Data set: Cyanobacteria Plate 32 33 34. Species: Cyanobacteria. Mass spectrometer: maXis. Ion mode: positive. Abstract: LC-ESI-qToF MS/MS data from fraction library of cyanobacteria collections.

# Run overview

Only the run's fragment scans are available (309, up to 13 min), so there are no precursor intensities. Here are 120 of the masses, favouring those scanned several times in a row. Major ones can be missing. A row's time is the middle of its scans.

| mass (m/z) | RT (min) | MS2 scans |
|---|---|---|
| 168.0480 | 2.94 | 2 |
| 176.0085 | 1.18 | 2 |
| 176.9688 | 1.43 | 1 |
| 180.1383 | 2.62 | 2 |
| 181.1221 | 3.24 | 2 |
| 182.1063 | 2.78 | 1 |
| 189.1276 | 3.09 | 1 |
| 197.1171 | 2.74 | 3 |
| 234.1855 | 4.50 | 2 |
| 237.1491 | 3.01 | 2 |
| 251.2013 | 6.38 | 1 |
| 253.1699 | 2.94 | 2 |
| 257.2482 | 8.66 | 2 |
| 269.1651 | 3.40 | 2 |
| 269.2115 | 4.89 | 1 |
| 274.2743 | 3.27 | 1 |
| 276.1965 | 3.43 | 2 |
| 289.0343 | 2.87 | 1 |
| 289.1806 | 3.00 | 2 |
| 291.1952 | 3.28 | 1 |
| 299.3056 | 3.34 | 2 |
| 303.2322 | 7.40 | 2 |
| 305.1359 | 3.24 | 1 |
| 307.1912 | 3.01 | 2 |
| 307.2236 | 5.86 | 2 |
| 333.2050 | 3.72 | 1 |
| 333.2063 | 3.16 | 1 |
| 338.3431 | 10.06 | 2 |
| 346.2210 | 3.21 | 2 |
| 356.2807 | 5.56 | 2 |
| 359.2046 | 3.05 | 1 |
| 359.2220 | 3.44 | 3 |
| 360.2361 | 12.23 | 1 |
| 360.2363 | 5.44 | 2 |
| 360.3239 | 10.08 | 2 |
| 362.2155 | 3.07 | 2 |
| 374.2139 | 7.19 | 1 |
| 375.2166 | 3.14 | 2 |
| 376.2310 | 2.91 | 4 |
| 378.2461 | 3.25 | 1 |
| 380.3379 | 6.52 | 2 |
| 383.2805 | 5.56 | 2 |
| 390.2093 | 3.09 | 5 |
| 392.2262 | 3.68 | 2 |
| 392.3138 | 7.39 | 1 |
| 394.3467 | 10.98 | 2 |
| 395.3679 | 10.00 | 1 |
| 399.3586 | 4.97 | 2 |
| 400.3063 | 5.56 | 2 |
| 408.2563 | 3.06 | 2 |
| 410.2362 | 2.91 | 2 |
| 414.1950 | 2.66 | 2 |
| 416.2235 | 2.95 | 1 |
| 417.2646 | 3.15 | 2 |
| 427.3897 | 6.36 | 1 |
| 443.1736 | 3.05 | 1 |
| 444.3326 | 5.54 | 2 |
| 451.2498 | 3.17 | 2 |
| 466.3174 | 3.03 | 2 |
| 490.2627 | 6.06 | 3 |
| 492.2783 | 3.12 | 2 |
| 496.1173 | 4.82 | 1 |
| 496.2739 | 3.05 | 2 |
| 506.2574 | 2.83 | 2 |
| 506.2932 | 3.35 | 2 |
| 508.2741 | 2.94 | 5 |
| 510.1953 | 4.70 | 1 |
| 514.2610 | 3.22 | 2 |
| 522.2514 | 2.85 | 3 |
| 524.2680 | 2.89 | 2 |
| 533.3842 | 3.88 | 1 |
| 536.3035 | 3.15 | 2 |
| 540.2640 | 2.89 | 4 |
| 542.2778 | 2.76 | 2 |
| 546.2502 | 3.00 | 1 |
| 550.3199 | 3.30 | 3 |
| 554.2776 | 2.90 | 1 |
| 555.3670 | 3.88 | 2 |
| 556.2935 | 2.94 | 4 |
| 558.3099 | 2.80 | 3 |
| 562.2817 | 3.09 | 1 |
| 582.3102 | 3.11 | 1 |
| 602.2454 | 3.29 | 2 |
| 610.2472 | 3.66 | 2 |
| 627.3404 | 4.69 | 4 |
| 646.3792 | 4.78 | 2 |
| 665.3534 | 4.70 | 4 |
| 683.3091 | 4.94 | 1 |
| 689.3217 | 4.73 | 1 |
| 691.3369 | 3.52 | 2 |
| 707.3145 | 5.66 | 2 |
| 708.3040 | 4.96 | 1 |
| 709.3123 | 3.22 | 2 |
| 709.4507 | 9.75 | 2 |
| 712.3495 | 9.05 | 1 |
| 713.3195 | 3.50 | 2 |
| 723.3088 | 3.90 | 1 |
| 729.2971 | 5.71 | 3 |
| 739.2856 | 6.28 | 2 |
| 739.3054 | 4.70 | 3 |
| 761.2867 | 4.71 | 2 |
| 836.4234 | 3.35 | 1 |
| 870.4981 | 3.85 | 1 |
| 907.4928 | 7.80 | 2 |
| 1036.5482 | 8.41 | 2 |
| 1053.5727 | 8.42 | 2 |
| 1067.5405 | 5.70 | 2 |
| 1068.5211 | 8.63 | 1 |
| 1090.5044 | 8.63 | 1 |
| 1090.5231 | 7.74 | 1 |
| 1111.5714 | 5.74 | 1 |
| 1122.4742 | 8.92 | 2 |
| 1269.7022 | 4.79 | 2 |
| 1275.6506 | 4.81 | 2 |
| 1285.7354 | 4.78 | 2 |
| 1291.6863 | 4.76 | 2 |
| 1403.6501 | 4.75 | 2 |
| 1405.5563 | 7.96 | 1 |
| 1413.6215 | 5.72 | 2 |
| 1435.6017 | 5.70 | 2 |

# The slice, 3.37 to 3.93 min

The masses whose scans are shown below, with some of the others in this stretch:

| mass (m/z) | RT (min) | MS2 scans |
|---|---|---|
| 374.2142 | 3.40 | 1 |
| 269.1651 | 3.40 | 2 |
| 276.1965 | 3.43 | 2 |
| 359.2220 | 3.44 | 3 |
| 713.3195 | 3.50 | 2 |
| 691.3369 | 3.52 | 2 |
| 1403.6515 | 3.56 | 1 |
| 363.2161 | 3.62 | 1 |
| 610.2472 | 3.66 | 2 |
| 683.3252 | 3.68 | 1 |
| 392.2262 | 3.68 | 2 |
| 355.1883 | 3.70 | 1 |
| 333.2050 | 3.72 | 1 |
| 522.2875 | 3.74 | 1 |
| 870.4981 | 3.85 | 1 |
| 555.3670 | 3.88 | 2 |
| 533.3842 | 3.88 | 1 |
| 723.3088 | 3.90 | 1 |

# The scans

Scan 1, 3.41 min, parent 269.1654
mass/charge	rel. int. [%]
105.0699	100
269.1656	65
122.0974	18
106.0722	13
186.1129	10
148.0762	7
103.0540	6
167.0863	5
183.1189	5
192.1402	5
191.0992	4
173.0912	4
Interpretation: Tentatively 1,3-Diphenethylurea, O=C(NCCc1ccccc1)NCCc1ccccc1 (C17H20N2O, [M+H]+). Confidence 0.58. Class: Benzene and substituted derivatives.
Fragment ions:
- m/z 103.0540 C8H7+
- m/z 105.0699 C8H9+
- m/z 122.0974 C8H12N+
- m/z 148.0762 C9H10NO+
- m/z 167.0863 C13H11+
- m/z 269.1656 precursor
Possible structures for C17H20N2O [M+H]+ (probability):
- 1,3-Diphenethylurea, O=C(NCCc1ccccc1)NCCc1ccccc1, p=58%
- other, p=42%

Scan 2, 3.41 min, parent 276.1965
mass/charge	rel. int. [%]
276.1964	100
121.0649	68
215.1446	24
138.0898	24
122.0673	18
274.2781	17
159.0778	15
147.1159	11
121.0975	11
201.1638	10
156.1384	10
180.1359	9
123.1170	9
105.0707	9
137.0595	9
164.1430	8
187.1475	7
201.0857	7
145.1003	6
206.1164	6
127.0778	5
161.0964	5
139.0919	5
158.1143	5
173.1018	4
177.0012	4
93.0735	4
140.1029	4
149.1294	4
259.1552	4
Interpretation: Likely formula C17H25NO2 ([M+H]+, ion C17H26NO2+). Confidence 0.84.
Fragment ions:
- m/z 105.0707 C8H9+
- m/z 121.0649 C8H9O+
- m/z 123.1170 C9H15+
- m/z 137.0595 C8H9O2+
- m/z 145.1003 C11H13+
- m/z 147.1159 C11H15+
- m/z 156.1384 C9H18NO+
- m/z 161.0964 C11H13O+
- m/z 164.1430 C11H18N+
- m/z 187.1475 C14H19+ (C3H7NO2 lost)
- m/z 201.1638 C15H21+ (C2H5NO2 lost)
- m/z 206.1164 C12H16NO2+ (C5H10 lost)
- m/z 276.1964 precursor

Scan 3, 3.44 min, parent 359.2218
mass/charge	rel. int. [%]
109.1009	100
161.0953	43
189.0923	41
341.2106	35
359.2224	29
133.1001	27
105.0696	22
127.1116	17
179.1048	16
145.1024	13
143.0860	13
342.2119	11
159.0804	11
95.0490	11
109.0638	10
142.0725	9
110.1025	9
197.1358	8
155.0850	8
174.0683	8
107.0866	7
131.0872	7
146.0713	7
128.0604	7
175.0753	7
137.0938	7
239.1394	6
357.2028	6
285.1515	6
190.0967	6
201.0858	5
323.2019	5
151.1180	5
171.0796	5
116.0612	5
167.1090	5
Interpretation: Likely formula C22H30O4 ([M+H]+, ion C22H31O4+). Confidence 0.82.
Fragment ions:
- m/z 95.0490 C6H7O+
- m/z 105.0696 C8H9+
- m/z 109.0638 C7H9O+
- m/z 109.1009 C8H13+
- m/z 127.1116 C8H15O+
- m/z 133.1001 C10H13+
- m/z 143.0860 C11H11+
- m/z 155.0850 C12H11+
- m/z 159.0804 C11H11O+
- m/z 161.0953 C11H13O+
- m/z 171.0796 C12H11O+
- m/z 175.0753 C11H11O2+
- m/z 323.2019 C22H27O2+ (2 H2O lost)
- m/z 341.2106 C22H29O3+ (H2O lost)
- m/z 359.2224 precursor
Possible structures for C22H30O4 [M+H]+ (probability):
- CC(C=CC=C(C)C(=O)CC12OC1(C)CC(O)CC2(C)C)=CC=CC=O (in silico), p=11%
- other, p=89%

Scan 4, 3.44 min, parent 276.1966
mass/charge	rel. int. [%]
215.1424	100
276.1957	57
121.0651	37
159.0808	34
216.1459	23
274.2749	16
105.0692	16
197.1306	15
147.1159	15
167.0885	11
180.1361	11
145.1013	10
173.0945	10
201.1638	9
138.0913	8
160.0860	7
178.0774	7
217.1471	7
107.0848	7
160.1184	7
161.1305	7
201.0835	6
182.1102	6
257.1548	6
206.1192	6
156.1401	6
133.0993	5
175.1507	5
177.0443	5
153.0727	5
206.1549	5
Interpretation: Composition C17H26NO2+; not identified further. Confidence 0.97.
Fragment ions:
- m/z 105.0692 C8H9+
- m/z 107.0848 C8H11+
- m/z 121.0651 C8H9O+
- m/z 138.0913 C8H12NO+
- m/z 145.1013 C11H13+
- m/z 147.1159 C11H15+
- m/z 159.0808 C11H11O+
- m/z 201.1638 C15H21+ (C2H5NO2 lost)
- m/z 206.1549 C13H20NO+ (C4H6O lost)
- m/z 215.1424 C15H19O+ (C2H7NO lost)
- m/z 276.1957 precursor

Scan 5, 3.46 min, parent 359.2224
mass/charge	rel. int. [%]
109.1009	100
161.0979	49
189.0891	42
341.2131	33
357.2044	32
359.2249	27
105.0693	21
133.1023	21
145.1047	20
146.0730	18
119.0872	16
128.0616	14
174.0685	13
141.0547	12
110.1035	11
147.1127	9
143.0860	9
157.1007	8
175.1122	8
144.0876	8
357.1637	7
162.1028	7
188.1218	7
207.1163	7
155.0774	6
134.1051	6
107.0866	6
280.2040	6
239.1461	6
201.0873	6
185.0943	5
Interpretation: Likely formula C22H30O4 ([M+H]+, ion C22H31O4+). Confidence 0.81.
Fragment ions:
- m/z 105.0693 C8H9+
- m/z 109.1009 C8H13+
- m/z 128.0616 C10H8+•
- m/z 141.0547 C7H9O3+
- m/z 143.0860 C11H11+
- m/z 146.0730 C10H10O+•
- m/z 157.1007 C12H13+
- m/z 174.0685 C11H10O2+•
- m/z 175.1122 C12H15O+
- m/z 341.2131 C22H29O3+ (H2O lost)
- m/z 359.2249 precursor
Possible structures for C22H30O4 [M+H]+ (probability):
- CC(C=CC=C(C)C(=O)CC12OC1(C)CC(O)CC2(C)C)=CC=CC=O (in silico), p=11%
- other, p=89%

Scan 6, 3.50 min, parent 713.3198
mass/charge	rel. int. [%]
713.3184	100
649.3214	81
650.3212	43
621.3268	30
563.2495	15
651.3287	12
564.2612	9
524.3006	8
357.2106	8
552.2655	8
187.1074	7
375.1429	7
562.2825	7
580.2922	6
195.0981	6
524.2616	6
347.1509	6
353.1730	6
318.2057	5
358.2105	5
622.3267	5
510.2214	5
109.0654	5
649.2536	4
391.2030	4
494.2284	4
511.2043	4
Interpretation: Best ion formula, uncertain: C34H50N4NaO9S+. Confidence 0.61.
Fragment ions:
- m/z 109.0654 C7H9O+
- m/z 187.1074 C8H15N2O3+
- m/z 622.3267 C33H49N3NaO5S+ (CHNO4 lost)
- m/z 713.3184 precursor
Possible structures for C34H50N4O9S [M+Na]+ (probability):
- Microginin 690, CCCCCCCC(N)C(O)C(=O)N(C)C(CC[S+](C)[O-])C(=O)NC(Cc1ccc(O)cc1)C(=O)NC(Cc1ccc(O)cc1)C(=O)O, p=42%
- other, p=58%

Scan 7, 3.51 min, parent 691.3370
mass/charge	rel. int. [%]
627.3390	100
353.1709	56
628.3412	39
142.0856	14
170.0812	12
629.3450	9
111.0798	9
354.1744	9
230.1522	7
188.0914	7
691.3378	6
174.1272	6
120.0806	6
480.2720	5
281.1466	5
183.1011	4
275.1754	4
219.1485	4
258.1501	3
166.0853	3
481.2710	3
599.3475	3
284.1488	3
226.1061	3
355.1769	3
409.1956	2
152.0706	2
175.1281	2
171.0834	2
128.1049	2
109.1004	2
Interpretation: Best ion formula, uncertain: C34H51N4O9S+. This ion alone may not settle the call. Confidence 0.70.
Fragment ions:
- m/z 111.0798 C7H11O+
- m/z 120.0806 C8H10N+
- m/z 142.0856 C7H12NO2+
- m/z 170.0812 C8H12NO3+
- m/z 174.1272 C12H16N+
- m/z 183.1011 C10H15O3+
- m/z 188.0914 C8H14NO4+
- m/z 275.1754 C16H23N2O2+
- m/z 353.1709 C17H25N2O6+
- m/z 691.3378 precursor

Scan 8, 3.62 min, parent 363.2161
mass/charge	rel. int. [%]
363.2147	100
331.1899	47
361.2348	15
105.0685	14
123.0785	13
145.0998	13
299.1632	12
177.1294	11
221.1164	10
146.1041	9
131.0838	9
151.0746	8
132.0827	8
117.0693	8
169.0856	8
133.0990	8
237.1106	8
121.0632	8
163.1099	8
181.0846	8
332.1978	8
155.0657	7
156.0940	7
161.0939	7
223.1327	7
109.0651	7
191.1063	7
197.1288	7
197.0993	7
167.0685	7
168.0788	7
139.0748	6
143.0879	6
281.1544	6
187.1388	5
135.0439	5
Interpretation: Likely formula C21H30O5 ([M+H]+, ion C21H31O5+).

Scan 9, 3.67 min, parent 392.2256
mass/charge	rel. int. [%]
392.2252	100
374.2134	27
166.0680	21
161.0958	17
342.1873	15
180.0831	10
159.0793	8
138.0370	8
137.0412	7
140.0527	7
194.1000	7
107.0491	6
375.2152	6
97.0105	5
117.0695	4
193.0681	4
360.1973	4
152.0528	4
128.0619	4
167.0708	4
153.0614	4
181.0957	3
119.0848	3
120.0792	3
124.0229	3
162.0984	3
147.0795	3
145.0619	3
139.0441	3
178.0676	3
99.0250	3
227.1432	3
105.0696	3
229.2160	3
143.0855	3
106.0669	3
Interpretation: Best ion formula, uncertain: C22H34NO3S+. Confidence 0.70.
Fragment ions:
- m/z 97.0105 C5H5S+
- m/z 105.0696 C8H9+
- m/z 107.0491 C7H7O+
- m/z 117.0695 C9H9+
- m/z 119.0848 C9H11+
- m/z 128.0619 C10H8+•
- m/z 137.0412 C8H9S+
- m/z 138.0370 C7H8NS+
- m/z 139.0441 C7H9NS+•
- m/z 140.0527 C7H10NS+
- m/z 143.0855 C11H11+
- m/z 147.0795 C10H11O+
- m/z 152.0528 C8H10NS+
- m/z 153.0614 C8H11NS+•
- m/z 159.0793 C11H11O+
- m/z 161.0958 C11H13O+
- m/z 166.0680 C9H12NS+
- m/z 178.0676 C10H12NS+
- m/z 180.0831 C10H14NS+
- m/z 193.0681 C11H13OS+
- m/z 194.1000 C11H16NS+
- m/z 227.1432 C16H19O+
- m/z 229.2160 C14H29O2+
- m/z 342.1873 C21H28NOS+
- m/z 360.1973 C21H30NO2S+ (CH4O lost)
- m/z 374.2134 C22H32NO2S+ (H2O lost)
- m/z 392.2252 precursor

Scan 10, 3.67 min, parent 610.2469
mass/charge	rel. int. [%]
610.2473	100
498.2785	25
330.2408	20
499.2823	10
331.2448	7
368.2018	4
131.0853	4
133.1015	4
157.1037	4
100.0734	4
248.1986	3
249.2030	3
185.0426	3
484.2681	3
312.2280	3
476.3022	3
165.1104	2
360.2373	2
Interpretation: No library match. Formula: undetermined. By mass alone: 133.1015 C10H13+, 131.0853 C10H11+.

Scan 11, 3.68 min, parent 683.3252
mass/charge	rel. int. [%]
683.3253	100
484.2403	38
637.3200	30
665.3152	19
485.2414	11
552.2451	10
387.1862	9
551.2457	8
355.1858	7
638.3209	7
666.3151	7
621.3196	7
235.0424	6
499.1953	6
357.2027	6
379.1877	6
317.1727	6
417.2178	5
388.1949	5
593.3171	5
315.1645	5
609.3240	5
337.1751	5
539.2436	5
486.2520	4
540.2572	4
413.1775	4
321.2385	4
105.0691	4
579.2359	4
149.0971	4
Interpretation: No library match. Formula: undetermined. Mass differences fit H2O to 665.3152, CH2O2 to 637.3200, C2H2O3 to 609.3240. By mass alone: 149.0971 C10H13O+, 105.0691 C8H9+.

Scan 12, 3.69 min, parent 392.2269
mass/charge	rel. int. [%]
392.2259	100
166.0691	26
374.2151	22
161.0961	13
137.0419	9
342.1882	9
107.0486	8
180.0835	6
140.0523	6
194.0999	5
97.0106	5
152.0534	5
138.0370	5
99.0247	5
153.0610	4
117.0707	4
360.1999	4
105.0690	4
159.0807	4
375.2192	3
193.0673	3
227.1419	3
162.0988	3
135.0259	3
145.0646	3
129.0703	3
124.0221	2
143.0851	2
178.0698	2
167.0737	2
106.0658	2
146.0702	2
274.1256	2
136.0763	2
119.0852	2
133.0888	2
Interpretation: Best ion formula, uncertain: C22H34NO3S+. Confidence 0.70.
Fragment ions:
- m/z 97.0106 C5H5S+
- m/z 105.0690 C8H9+
- m/z 106.0658 C7H8N+
- m/z 107.0486 C7H7O+
- m/z 117.0707 C9H9+
- m/z 119.0852 C9H11+
- m/z 124.0221 C6H6NS+
- m/z 129.0703 C10H9+
- m/z 135.0259 C8H7S+
- m/z 136.0763 C8H10NO+
- m/z 137.0419 C8H9S+
- m/z 138.0370 C7H8NS+
- m/z 140.0523 C7H10NS+
- m/z 143.0851 C11H11+
- m/z 145.0646 C10H9O+
- m/z 152.0534 C8H10NS+
- m/z 153.0610 C8H11NS+•
- m/z 159.0807 C11H11O+
- m/z 161.0961 C11H13O+
- m/z 166.0691 C9H12NS+
- m/z 180.0835 C10H14NS+
- m/z 193.0673 C11H13OS+
- m/z 194.0999 C11H16NS+
- m/z 227.1419 C16H19O+
- m/z 274.1256 C16H20NOS+
- m/z 342.1882 C21H28NOS+
- m/z 360.1999 C21H30NO2S+ (CH4O lost)
- m/z 374.2151 C22H32NO2S+ (H2O lost)
- m/z 392.2259 precursor

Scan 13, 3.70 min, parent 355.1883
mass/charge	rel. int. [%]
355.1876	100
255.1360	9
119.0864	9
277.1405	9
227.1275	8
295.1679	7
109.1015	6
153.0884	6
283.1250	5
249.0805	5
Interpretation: Best ion formula, uncertain: C20H28NaO4+. Confidence 0.85.
Fragment ions:
- m/z 109.1015 C8H13+
- m/z 119.0864 C9H11+
- m/z 153.0884 C7H14NaO2+
- m/z 227.1275 C12H19O4+
- m/z 255.1360 C15H20NaO2+
- m/z 277.1405 C14H22NaO4+ (C6H6 lost)
- m/z 355.1876 precursor
Possible structures for C20H28O4 [M+Na]+ (probability):
- CC=C(C)C(=O)OC1CCC(C)C2(C)CC3=C(C)C(=O)OC3CC12, p=12%
- CC(C)=CC(=O)OC1CC=C(C)C2C3OC(=O)C(C)C3CCC12C, p=3%
- CC=C(C)C(=O)OC1CCC2CC3OC(=O)C(C)=C3CC2(C)C1C, p=3%
- other, p=82%

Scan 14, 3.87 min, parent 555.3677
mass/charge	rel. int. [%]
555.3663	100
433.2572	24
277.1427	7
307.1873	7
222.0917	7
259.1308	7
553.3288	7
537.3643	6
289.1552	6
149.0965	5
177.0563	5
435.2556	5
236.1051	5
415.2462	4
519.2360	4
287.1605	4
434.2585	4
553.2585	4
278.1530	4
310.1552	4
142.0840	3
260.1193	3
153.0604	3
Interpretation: Best ion formula, uncertain: C32H52NaO6+. Confidence 0.51.
Fragment ions:
- m/z 149.0965 C10H13O+
- m/z 236.1051 C13H16O4+•
- m/z 259.1308 C14H20NaO3+
- m/z 260.1193 C19H16O+•
- m/z 278.1530 C16H22O4+•
- m/z 287.1605 C16H24NaO3+
- m/z 307.1873 C16H28NaO4+
- m/z 310.1552 C18H23NaO3+•
- m/z 555.3663 precursor
Possible structures for C32H52O6 [M+Na]+ (probability):
- dictyostatin, C=CC=CC(C)C1OC(=O)C=CC=CC(C)C(O)CC(O)C=CC(C)C(O)C(C)CC(C)CCC(O)C1C, p=44%
- other, p=56%

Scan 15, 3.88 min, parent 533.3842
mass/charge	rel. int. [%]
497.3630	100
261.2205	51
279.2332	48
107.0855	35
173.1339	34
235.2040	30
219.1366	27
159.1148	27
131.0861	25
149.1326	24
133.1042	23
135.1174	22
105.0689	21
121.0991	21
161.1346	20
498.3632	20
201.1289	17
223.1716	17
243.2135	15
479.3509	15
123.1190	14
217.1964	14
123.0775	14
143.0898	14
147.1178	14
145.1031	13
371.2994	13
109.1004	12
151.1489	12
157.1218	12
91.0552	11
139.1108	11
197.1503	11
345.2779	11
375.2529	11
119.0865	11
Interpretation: Best ion formula, uncertain: C32H53O6+. Confidence 0.90.
Fragment ions:
- m/z 91.0552 C7H7+
- m/z 105.0689 C8H9+
- m/z 107.0855 C8H11+
- m/z 109.1004 C8H13+
- m/z 119.0865 C9H11+
- m/z 131.0861 C10H11+
- m/z 135.1174 C10H15+
- m/z 139.1108 C9H15O+
- m/z 147.1178 C11H15+
- m/z 149.1326 C11H17+
- m/z 151.1489 C11H19+
- m/z 157.1218 C9H17O2+
- m/z 217.1964 C16H25+
- m/z 219.1366 C14H19O2+
- m/z 235.2040 C16H27O+
- m/z 261.2205 C18H29O+
- m/z 279.2332 C18H31O2+
- m/z 345.2779 C23H37O2+
- m/z 375.2529 C23H35O4+
- m/z 479.3509 C32H47O3+ (3 H2O lost)
- m/z 497.3630 C32H49O4+ (2 H2O lost)

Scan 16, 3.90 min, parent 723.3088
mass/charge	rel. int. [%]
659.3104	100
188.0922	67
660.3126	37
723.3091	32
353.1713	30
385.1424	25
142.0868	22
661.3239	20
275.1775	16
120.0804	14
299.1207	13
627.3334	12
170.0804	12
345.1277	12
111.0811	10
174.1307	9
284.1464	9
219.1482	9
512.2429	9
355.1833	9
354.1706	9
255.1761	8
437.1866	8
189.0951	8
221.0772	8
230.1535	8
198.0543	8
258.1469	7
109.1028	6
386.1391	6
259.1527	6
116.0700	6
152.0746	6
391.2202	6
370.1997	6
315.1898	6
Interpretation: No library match. Formula: undetermined. By mass alone: 142.0868 C7H12NO2+, 120.0804 C8H10N+, 116.0700 C5H10NO2+, 111.0811 C7H11O+.

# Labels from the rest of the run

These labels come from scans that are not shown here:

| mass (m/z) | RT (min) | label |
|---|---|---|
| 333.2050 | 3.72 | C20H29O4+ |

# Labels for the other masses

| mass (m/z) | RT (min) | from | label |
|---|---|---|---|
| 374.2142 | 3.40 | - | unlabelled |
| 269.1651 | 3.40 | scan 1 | tentatively 1,3-Diphenethylurea, C17H20N2O [M+H]+ |
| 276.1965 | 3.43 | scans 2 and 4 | probably C17H25NO2 [M+H]+ |
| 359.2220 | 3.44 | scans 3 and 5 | probably C22H30O4 [M+H]+ |
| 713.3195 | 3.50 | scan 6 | tentatively C34H50N4NaO9S+ |
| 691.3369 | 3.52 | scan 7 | tentatively C34H51N4O9S+ |
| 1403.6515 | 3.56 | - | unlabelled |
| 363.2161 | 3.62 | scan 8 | probably C21H30O5 [M+H]+ |
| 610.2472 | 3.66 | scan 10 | unlabelled |
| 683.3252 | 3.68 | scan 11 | unlabelled |
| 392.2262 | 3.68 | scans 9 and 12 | tentatively C22H34NO3S+ |
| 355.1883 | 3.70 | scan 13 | tentatively C20H28NaO4+ |
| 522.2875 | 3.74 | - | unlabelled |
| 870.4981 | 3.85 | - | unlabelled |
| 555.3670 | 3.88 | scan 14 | tentatively C32H52NaO6+ |
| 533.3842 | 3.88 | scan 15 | tentatively C32H53O6+ |
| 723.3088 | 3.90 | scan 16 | unlabelled |